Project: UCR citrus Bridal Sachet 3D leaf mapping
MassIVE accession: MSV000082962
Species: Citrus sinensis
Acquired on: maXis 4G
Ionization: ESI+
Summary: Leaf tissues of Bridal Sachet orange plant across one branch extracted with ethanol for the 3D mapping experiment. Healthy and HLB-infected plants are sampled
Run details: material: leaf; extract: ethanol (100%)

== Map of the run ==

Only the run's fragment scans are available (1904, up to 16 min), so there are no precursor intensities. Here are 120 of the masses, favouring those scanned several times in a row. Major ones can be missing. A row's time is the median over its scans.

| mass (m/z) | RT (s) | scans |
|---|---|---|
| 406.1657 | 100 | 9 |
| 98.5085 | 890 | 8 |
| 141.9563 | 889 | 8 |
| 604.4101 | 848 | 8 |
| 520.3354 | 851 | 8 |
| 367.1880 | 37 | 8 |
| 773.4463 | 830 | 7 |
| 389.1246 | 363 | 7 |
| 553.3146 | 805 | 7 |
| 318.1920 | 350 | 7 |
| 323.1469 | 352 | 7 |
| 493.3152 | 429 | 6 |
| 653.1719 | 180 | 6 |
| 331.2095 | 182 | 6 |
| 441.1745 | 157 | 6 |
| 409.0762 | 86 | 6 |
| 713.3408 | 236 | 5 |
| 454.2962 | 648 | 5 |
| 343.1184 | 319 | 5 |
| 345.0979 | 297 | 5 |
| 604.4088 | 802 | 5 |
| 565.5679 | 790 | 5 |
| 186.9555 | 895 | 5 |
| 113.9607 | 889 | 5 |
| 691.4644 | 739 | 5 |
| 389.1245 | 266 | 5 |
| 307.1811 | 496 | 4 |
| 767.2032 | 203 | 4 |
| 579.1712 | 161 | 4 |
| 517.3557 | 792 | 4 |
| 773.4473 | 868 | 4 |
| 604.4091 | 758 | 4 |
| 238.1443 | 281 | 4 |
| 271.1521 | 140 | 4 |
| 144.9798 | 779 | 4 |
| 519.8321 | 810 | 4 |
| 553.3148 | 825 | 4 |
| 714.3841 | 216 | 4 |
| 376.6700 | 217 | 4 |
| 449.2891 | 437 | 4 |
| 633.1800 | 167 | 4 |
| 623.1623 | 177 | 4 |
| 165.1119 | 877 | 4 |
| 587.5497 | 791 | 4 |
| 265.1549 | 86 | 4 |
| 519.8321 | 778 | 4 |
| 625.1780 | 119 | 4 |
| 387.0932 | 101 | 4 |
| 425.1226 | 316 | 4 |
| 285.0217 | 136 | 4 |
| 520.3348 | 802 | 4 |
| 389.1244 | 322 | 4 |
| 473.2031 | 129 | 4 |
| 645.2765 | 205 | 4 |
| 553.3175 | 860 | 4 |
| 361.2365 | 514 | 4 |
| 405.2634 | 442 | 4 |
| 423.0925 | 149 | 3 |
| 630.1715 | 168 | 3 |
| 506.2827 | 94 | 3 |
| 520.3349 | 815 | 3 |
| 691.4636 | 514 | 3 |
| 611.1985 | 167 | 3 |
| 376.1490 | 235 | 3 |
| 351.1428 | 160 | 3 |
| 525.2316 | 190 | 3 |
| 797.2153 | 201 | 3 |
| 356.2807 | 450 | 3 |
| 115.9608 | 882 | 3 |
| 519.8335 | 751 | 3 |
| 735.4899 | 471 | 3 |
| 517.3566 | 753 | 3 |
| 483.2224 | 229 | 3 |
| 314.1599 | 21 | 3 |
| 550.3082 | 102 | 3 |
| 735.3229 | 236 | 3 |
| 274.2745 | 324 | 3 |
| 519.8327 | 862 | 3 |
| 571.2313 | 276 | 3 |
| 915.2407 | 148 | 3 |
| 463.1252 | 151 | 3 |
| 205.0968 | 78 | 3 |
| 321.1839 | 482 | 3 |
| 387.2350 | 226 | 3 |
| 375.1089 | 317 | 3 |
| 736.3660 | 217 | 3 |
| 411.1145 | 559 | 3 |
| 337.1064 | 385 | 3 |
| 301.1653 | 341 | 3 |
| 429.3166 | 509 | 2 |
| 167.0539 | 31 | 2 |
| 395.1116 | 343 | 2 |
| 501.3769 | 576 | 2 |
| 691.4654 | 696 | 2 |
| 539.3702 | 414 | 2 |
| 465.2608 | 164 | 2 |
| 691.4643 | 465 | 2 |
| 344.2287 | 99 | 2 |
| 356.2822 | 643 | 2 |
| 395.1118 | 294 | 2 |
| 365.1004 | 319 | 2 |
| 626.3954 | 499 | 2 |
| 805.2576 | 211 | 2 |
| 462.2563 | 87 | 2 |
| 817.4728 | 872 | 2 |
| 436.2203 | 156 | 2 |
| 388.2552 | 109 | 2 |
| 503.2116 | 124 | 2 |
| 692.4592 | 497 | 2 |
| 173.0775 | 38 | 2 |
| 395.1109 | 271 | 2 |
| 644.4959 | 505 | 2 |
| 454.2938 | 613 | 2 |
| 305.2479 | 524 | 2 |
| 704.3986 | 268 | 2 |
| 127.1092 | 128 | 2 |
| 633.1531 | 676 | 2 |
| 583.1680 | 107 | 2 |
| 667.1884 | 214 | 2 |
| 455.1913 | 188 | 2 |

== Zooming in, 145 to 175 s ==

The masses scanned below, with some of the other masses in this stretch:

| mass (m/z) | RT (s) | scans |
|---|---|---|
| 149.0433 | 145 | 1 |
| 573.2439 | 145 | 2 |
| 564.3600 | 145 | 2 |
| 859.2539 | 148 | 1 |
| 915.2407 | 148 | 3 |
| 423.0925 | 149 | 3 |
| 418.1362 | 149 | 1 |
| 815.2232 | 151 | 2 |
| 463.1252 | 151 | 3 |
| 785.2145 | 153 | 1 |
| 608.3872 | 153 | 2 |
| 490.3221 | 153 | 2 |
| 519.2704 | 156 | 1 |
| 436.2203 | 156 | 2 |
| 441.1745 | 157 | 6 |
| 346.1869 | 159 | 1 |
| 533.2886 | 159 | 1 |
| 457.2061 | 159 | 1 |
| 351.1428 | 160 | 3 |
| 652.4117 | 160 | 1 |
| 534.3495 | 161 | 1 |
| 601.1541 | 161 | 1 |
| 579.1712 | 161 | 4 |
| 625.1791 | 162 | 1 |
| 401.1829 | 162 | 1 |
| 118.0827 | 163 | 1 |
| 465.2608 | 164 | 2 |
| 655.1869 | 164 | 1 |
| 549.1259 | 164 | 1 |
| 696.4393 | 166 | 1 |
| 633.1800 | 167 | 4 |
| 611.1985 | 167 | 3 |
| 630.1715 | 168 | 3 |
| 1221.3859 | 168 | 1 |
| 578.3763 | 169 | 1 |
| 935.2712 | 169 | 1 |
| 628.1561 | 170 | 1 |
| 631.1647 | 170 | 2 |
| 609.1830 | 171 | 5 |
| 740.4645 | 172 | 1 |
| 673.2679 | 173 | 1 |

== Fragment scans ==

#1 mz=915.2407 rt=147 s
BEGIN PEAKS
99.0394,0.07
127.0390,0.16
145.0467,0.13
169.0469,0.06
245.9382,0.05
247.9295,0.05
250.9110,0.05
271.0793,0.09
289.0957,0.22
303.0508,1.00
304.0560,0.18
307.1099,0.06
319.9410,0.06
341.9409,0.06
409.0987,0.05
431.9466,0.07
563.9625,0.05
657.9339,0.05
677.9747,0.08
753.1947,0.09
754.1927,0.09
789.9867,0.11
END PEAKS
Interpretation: Tentative composition C39H47O25+.
Peak assignments:
  307.1099 C23H15O+
  303.0508 C15H11O7+
  271.0793 C12H15O7+
  127.0390 C6H7O3+

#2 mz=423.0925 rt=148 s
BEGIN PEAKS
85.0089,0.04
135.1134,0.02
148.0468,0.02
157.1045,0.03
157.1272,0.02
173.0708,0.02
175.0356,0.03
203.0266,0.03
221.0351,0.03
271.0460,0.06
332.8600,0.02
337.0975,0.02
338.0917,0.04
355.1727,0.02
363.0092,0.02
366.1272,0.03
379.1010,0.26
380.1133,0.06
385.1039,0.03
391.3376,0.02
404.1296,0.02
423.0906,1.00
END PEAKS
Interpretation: C17H20NaO11+; most likely C17H20O11 as [M+Na]+. No structure assigned. This scan alone may not settle the call.
Peak assignments:
  423.0906 precursor
  379.1010 C16H20NaO9+ loss of CO2
  271.0460 C11H11O8+ loss of C6H9NaO3
  175.0356 C8H8NaO3+

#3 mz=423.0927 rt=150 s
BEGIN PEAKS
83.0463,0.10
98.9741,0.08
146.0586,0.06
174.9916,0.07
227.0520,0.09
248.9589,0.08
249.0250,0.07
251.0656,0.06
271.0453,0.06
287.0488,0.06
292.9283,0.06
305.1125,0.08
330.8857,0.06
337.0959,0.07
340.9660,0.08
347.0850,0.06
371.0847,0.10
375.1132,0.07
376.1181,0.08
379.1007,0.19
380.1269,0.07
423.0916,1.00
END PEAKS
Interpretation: Tentative composition C17H20NaO11+. This scan alone may not settle the call.

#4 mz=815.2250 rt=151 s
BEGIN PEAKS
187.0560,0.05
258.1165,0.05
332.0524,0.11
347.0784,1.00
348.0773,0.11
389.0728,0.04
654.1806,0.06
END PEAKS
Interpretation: Tentative composition C35H43O22+.
Peak assignments:
  389.0728 C15H17O12+
  347.0784 C10H19O13+

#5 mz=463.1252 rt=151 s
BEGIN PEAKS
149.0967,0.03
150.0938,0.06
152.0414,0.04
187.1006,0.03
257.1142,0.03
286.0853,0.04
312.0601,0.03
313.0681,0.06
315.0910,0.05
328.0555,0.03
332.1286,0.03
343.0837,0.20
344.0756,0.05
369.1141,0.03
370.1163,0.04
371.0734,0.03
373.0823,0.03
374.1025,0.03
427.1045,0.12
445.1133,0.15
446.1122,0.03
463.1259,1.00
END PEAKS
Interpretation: Tentative composition C22H23O11+.

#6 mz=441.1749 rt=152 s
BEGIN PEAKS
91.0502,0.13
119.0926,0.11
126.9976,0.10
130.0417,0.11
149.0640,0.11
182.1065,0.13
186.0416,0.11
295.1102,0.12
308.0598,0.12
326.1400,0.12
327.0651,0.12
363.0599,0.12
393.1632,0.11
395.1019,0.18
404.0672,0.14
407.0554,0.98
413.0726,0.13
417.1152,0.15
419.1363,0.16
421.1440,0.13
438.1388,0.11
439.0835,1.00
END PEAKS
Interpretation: Tentative composition C19H30NaO10+. This scan alone may not settle the call. Much of the strong signal is not assigned to this ion.

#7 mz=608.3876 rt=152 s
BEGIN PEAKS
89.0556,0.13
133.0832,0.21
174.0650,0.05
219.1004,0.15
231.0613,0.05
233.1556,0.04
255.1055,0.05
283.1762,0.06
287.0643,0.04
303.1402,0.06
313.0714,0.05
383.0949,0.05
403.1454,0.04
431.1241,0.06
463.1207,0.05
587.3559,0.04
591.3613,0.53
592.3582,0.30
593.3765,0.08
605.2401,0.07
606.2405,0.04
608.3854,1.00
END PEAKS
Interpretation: Tentative composition C26H58NO14+. This scan alone may not settle the call.

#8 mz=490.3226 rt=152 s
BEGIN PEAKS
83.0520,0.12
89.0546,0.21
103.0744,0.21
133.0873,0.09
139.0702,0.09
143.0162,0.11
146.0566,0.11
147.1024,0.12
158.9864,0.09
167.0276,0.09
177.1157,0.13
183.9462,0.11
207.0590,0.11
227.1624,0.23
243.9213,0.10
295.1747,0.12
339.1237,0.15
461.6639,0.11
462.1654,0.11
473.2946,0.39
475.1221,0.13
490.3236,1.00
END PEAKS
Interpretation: Tentative composition C21H48NO11+.

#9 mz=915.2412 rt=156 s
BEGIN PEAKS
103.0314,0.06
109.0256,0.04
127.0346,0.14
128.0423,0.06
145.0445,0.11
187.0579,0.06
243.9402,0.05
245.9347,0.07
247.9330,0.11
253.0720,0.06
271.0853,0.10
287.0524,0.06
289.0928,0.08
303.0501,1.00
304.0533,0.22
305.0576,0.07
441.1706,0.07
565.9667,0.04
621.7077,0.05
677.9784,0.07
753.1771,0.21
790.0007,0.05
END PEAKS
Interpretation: Tentative composition C39H47O25+.
Peak assignments:
  753.1771 C33H37O20+ loss of C6H10O5
  303.0501 C15H11O7+
  289.0928 C12H17O8+
  287.0524 C15H11O6+
  253.0720 C12H13O6+
  187.0579 C8H11O5+

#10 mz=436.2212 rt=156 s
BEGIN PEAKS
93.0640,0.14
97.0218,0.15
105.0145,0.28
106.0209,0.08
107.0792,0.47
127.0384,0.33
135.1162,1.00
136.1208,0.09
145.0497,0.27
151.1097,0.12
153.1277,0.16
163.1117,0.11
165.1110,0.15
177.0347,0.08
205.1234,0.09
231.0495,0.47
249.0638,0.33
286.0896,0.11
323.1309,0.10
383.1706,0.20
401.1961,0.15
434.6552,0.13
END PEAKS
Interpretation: C19H34NO10+; most likely C19H30O10 as [M+NH4]+. No structure assigned. This scan alone may not settle the call.
Peak assignments:
  383.1706 C19H27O8+ loss of 2 H2O + NH3
  323.1309 C13H23O9+ loss of C6H11NO
  231.0495 C9H11O7+
  205.1234 C13H17O2+
  165.1110 C7H17O4+
  163.1117 C11H15O+
  153.1277 C10H17O+
  151.1097 C10H15O+
  145.0497 C6H9O4+
  135.1162 C10H15+
  127.0384 C6H7O3+

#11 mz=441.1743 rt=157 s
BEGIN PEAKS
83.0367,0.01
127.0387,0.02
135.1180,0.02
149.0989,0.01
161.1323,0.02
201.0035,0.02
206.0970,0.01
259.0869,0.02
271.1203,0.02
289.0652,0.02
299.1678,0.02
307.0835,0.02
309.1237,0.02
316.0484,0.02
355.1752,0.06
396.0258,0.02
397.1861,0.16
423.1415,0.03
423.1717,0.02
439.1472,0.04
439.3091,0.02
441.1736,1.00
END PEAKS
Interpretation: Comes out with scan 10, and the two masses fit one molecule, C19H30O10, as [M+NH4]+ there and [M+Na]+ here. So this ion is probably C19H30NaO10+.

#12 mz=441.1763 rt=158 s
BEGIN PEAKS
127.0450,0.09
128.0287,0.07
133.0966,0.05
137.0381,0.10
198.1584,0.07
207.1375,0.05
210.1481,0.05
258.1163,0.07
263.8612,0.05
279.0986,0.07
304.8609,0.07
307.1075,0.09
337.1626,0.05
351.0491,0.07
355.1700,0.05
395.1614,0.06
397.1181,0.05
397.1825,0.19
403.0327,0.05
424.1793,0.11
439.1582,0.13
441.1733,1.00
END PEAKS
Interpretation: Elutes with scan 10, and together they fit one molecule, C19H30O10, as [M+NH4]+ there and [M+Na]+ here. That would make the ion C19H30NaO10+.

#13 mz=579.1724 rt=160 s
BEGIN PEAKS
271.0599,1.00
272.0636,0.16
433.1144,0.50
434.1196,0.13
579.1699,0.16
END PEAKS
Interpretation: Tentatively Isorhoifolin, CC1OC(OCC2OC(Oc3cc(O)c4c(=O)cc(-c5ccc(O)cc5)oc4c3)C(O)C(O)C2O)C(O)C(O)C1O or a related isomer (C27H30O14, [M+H]+).
Peak assignments:
  579.1699 precursor
  433.1144 C21H21O10+ loss of C6H10O4
  271.0599 C15H11O5+

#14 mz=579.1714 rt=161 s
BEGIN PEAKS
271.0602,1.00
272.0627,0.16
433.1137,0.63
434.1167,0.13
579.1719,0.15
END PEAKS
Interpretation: Tentatively Isorhoifolin, CC1OC(OCC2OC(Oc3cc(O)c4c(=O)cc(-c5ccc(O)cc5)oc4c3)C(O)C(O)C2O)C(O)C(O)C1O or a related isomer (C27H30O14, [M+H]+).
Peak assignments:
  579.1719 precursor
  433.1137 C21H21O10+ loss of C6H10O4
  271.0602 C15H11O5+

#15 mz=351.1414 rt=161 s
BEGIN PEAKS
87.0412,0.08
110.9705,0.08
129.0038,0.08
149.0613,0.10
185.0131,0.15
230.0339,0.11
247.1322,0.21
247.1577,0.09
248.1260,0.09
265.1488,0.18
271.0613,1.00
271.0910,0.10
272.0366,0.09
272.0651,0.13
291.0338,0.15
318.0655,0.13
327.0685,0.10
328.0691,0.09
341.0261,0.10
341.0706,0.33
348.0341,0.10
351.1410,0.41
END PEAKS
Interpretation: Tentative composition C16H24NaO7+. This scan alone may not settle the call. Much of the strong signal is not assigned to this ion.

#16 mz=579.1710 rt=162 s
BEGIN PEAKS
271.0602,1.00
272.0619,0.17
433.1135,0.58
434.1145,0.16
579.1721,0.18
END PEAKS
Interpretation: Tentatively Isorhoifolin, CC1OC(OCC2OC(Oc3cc(O)c4c(=O)cc(-c5ccc(O)cc5)oc4c3)C(O)C(O)C2O)C(O)C(O)C1O or a related isomer (C27H30O14, [M+H]+).
Peak assignments:
  579.1721 precursor
  433.1135 C21H21O10+ loss of C6H10O4
  271.0602 C15H11O5+

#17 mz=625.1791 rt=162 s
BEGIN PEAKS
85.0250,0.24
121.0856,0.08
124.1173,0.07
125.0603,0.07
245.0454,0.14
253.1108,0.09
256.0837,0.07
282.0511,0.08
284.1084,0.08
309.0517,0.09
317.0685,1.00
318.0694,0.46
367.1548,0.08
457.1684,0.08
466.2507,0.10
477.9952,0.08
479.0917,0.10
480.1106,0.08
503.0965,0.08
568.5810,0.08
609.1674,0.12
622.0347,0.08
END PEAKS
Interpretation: Tentative composition C28H33O16+. Class: Flavonoids.
Peak assignments:
  503.0965 C20H23O15+ loss of C8H10O
  479.0917 C25H19O10+
  457.1684 C21H29O11+ loss of C7H4O5
  367.1548 C22H23O5+
  317.0685 C9H17O12+
  245.0454 C13H9O5+
  125.0603 C7H9O2+
  121.0856 C5H13O3+

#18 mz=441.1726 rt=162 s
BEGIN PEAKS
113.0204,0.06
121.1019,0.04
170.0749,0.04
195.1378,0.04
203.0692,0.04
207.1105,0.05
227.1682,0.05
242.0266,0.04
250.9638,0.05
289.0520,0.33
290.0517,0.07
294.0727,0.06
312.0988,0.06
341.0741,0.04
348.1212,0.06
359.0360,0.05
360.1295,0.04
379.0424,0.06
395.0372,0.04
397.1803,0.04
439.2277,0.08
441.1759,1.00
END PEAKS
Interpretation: Comes out with scan 10, and together they fit one molecule, C19H30O10, as [M+NH4]+ there and [M+Na]+ here. That would make the ion C19H30NaO10+.
Peak assignments:
  441.1759 precursor
  397.1803 C18H30NaO8+ loss of CO2
  203.0692 C12H11O3+
  195.1378 C12H19O2+
  121.1019 C9H13+
  113.0204 C3H6NaO3+

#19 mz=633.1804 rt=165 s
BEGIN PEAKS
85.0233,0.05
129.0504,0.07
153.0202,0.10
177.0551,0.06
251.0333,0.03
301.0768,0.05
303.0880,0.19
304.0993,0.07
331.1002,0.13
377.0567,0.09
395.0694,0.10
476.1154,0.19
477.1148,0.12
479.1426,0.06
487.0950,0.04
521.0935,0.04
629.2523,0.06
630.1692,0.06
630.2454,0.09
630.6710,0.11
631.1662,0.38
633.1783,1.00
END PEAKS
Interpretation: Ion formula C28H34NaO15+; adduct and structure open. This scan alone may not settle the call.
Peak assignments:
  633.1783 precursor
  521.0935 C23H21O14+
  477.1148 C26H21O9+
  395.0694 C19H16NaO8+
  377.0567 C10H17O15+
  303.0880 C16H15O6+
  301.0768 C9H17O11+
  177.0551 C10H9O3+
  129.0504 C4H10NaO3+

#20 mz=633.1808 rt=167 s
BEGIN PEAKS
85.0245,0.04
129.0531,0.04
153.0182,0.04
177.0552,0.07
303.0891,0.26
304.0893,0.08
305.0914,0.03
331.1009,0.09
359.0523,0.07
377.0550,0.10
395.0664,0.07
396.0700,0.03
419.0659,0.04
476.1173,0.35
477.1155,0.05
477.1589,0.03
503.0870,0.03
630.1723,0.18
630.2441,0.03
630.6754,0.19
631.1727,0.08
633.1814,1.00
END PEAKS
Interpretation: [M+Na]+ of C28H34O15; probably COc1cc(C2CC(=O)c3c(O)cc(OC4OC(CO)C(O)C(O)C4OC4OC(C)C(O)C(O)C4O)cc3O2)ccc1O or a near isomer.
Peak assignments:
  633.1814 precursor
  303.0891 C9H19O11+
  177.0552 C10H9O3+
  153.0182 C7H5O4+
  85.0245 C2H6NaO2+

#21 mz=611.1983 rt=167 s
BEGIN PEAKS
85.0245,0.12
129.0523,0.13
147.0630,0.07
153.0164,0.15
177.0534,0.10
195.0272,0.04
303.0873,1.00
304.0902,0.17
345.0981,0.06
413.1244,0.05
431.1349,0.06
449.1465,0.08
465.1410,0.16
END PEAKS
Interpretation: Appears at about the same time as scan 20, and the two masses fit one molecule, C28H34O15, as [M+Na]+ there and [M+H]+ here. Going by this scan only: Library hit: Hesperidin; C28H34O15; [M+H]+; O(c1cc(O)c2c(c1)OC(c1ccc(OC)c(O)c1)CC2=O)C1OC(COC2OC(C)C(O)C(O)C2O)C(O)C(O)C1O. Alternative with the same formula: 7-[(2-O-alpha-L-Rhamnopyranosyl-beta-D-glucopyranosyl)oxy]-4',5-dihydroxy-3'-methoxyflavanone (COc1cc(C2CC(=O)c3c(O)cc(OC4OC(CO)C(O)C(O)C4OC4OC(C)C(O)C(O)C4O)cc3O2)ccc1O). (Flavonoids).
Peak assignments:
  465.1410 C22H25O11+ loss of C6H10O4
  431.1349 C22H23O9+ loss of C6H12O6
  303.0873 C16H15O6+
  195.0272 C9H7O5+
  177.0534 C10H9O3+
  153.0164 C7H5O4+

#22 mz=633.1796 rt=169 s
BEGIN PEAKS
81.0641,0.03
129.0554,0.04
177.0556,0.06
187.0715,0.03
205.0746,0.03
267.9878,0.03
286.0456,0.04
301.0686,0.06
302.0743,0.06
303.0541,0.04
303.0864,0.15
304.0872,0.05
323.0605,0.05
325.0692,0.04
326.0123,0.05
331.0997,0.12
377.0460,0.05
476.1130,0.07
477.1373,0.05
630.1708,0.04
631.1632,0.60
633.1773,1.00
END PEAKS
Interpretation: Tentative composition C28H34NaO15+.

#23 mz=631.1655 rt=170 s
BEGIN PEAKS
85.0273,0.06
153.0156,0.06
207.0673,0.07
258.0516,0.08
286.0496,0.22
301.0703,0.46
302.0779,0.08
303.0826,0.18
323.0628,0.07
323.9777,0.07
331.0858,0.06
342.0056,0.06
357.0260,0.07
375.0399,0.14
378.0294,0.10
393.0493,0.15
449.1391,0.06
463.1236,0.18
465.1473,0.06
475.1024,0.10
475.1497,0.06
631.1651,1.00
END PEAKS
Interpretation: Tentatively Diosmin, COc1ccc(-c2cc(=O)c3c(O)cc(OC4OC(COC5OC(C)C(O)C(O)C5O)C(O)C(O)C4O)cc3o2)cc1O or a related isomer (C28H32O15, [M+Na]+). This scan alone may not settle the call.
Ranked candidates for C28H32O15 [M+Na]+:
  Diosmin, COc1ccc(-c2cc(=O)c3c(O)cc(OC4OC(COC5OC(C)C(O)C(O)C5O)C(O)C(O)C4O)cc3o2)cc1O, p=5%
  4',5,7-trihydroxy-3-methoxyflavone-7-O-rutinoside, COc1c(-c2ccc(O)cc2)oc2cc(OC3OC(COC4OC(C)C(O)C(O)C4O)C(O)C(O)C3O)cc(O)c2c1=O, p=4%
  COc1ccc(-c2cc(=O)c3c(O)cc(OC4OC(COC5OC(C)C(O)C(O)C5O)C(O)C(O)C4O)c(O)c3o2)cc1, p=3%
  COc1ccc(-c2cc(=O)c3c(O)cc(OC4OCC(O)(COC5OC(C)C(O)C(O)C5O)C(O)C4O)cc3o2)cc1O, p=3%
  not listed, p=85%
Peak assignments:
  631.1651 precursor
  465.1473 C24H26NaO8+ loss of C4H6O7
  331.0858 C10H19O12+
  323.0628 C11H15O11+
  301.0703 C16H13O6+
  153.0156 C5H6NaO4+
  85.0273 C4H5O2+

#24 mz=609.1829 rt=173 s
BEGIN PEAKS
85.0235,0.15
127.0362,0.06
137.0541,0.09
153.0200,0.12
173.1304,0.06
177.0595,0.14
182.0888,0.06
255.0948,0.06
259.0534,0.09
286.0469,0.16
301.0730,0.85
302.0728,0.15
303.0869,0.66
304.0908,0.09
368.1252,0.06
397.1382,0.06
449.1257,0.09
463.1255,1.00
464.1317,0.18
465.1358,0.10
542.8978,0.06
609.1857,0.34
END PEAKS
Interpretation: Comes out with scan 23, and together they fit one molecule, C28H32O15, as [M+Na]+ there and [M+H]+ here. Tentatively Diosmin, COc1ccc(-c2cc(=O)c3c(O)cc(OC4OC(COC5OC(C)C(O)C(O)C5O)C(O)C(O)C4O)cc3o2)cc1O or a related isomer (C28H32O15, [M+H]+). Class: Flavonoids.
Peak assignments:
  609.1857 precursor
  465.1358 C22H25O11+ loss of C6H8O4
  463.1255 C22H23O11+ loss of C6H10O4
  397.1382 C26H21O4+
  303.0869 C16H15O6+
  301.0730 C9H17O11+
  173.1304 C13H17+

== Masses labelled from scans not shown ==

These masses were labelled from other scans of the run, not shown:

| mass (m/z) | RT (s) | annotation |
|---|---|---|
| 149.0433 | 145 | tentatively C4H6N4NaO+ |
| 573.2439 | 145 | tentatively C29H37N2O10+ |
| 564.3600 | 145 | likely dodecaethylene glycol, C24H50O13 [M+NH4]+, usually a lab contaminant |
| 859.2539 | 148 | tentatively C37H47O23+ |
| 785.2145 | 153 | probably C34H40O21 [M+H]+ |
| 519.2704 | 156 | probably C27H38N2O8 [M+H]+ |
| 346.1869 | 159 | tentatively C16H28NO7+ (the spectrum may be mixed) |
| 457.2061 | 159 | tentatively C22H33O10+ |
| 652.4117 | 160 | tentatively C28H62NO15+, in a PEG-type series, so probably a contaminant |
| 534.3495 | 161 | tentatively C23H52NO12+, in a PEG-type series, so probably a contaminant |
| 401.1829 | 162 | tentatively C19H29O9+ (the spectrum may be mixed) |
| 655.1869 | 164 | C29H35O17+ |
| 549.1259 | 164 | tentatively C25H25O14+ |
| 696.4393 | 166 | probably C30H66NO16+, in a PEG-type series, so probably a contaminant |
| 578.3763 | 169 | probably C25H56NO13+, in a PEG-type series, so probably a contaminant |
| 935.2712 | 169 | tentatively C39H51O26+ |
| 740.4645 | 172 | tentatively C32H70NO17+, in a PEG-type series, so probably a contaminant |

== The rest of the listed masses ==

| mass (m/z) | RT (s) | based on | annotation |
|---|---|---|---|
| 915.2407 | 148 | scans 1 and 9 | tentatively C39H47O25+ |
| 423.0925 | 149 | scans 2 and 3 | probably C17H20O11 [M+Na]+ |
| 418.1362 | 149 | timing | probably [M+NH4]+ of the molecule that gives 423.0925 (C17H20O11) |
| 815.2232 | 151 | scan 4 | tentatively C35H43O22+ |
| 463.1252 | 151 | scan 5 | tentatively C22H23O11+ |
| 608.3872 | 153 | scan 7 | tentatively C26H58NO14+, in a PEG-type series, so probably a contaminant |
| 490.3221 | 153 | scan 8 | tentatively C21H48NO11+, in a PEG-type series, so probably a contaminant |
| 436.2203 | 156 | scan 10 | probably C19H30O10 [M+NH4]+ |
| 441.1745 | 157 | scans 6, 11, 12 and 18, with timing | probably [M+Na]+ of the molecule that gives 436.2203 (C19H30O10) |
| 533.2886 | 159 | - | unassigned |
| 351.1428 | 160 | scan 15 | tentatively C16H24NaO7+ (the spectrum may be mixed) |
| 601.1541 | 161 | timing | probably [M+Na]+ of the molecule that gives 579.1712 (tentatively Isorhoifolin or an isomer) |
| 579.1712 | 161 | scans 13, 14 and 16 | tentatively Isorhoifolin or an isomer, C27H30O14 [M+H]+ |
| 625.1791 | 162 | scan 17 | tentatively C28H33O16+ |
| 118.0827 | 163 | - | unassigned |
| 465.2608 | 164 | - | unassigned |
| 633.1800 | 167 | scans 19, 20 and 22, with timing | likely COc1cc(C2CC(=O)c3c(O)cc(OC4OC(CO)C(O)C(O)C4OC4OC(C)C(O)C(O)C4O)cc3O2)ccc1O or an isomer, C28H34O15 [M+Na]+, though it may just be [M+Na]+ of the molecule that gives 611.1985 (putatively Hesperidin or an isomer) |
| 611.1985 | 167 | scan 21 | putatively Hesperidin or an isomer, C28H34O15 [M+H]+ |
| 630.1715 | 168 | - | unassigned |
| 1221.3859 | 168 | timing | probably [2M+H]+ of the molecule that gives 611.1985 (putatively Hesperidin or an isomer) |
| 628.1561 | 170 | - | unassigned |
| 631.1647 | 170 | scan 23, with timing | probably [M+Na]+ of the molecule that gives 609.1830 (tentatively Diosmin or an isomer) |
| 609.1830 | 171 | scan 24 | tentatively Diosmin or an isomer, C28H32O15 [M+H]+ |
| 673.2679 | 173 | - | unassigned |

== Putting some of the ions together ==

- At 149 s, 2 masses probably come from one molecule, C17H20O11: 423.0925 [M+Na]+ and 418.1362 [M+NH4]+.
- At 156 s, 2 masses probably come from one molecule, C19H30O10: 436.2203 [M+NH4]+ and 441.1745 [M+Na]+.
- At 161 s, 2 masses probably come from one molecule, tentatively Isorhoifolin or an isomer (C27H30O14): 579.1712 [M+H]+ and 601.1541 [M+Na]+.
- At 167 s, 2 masses probably come from one molecule, putatively Hesperidin or an isomer (C28H34O15): 611.1985 [M+H]+ and 1221.3859 [2M+H]+.
- At 171 s, 2 masses probably come from one molecule, tentatively Diosmin or an isomer (C28H32O15): 609.1830 [M+H]+ and 631.1647 [M+Na]+.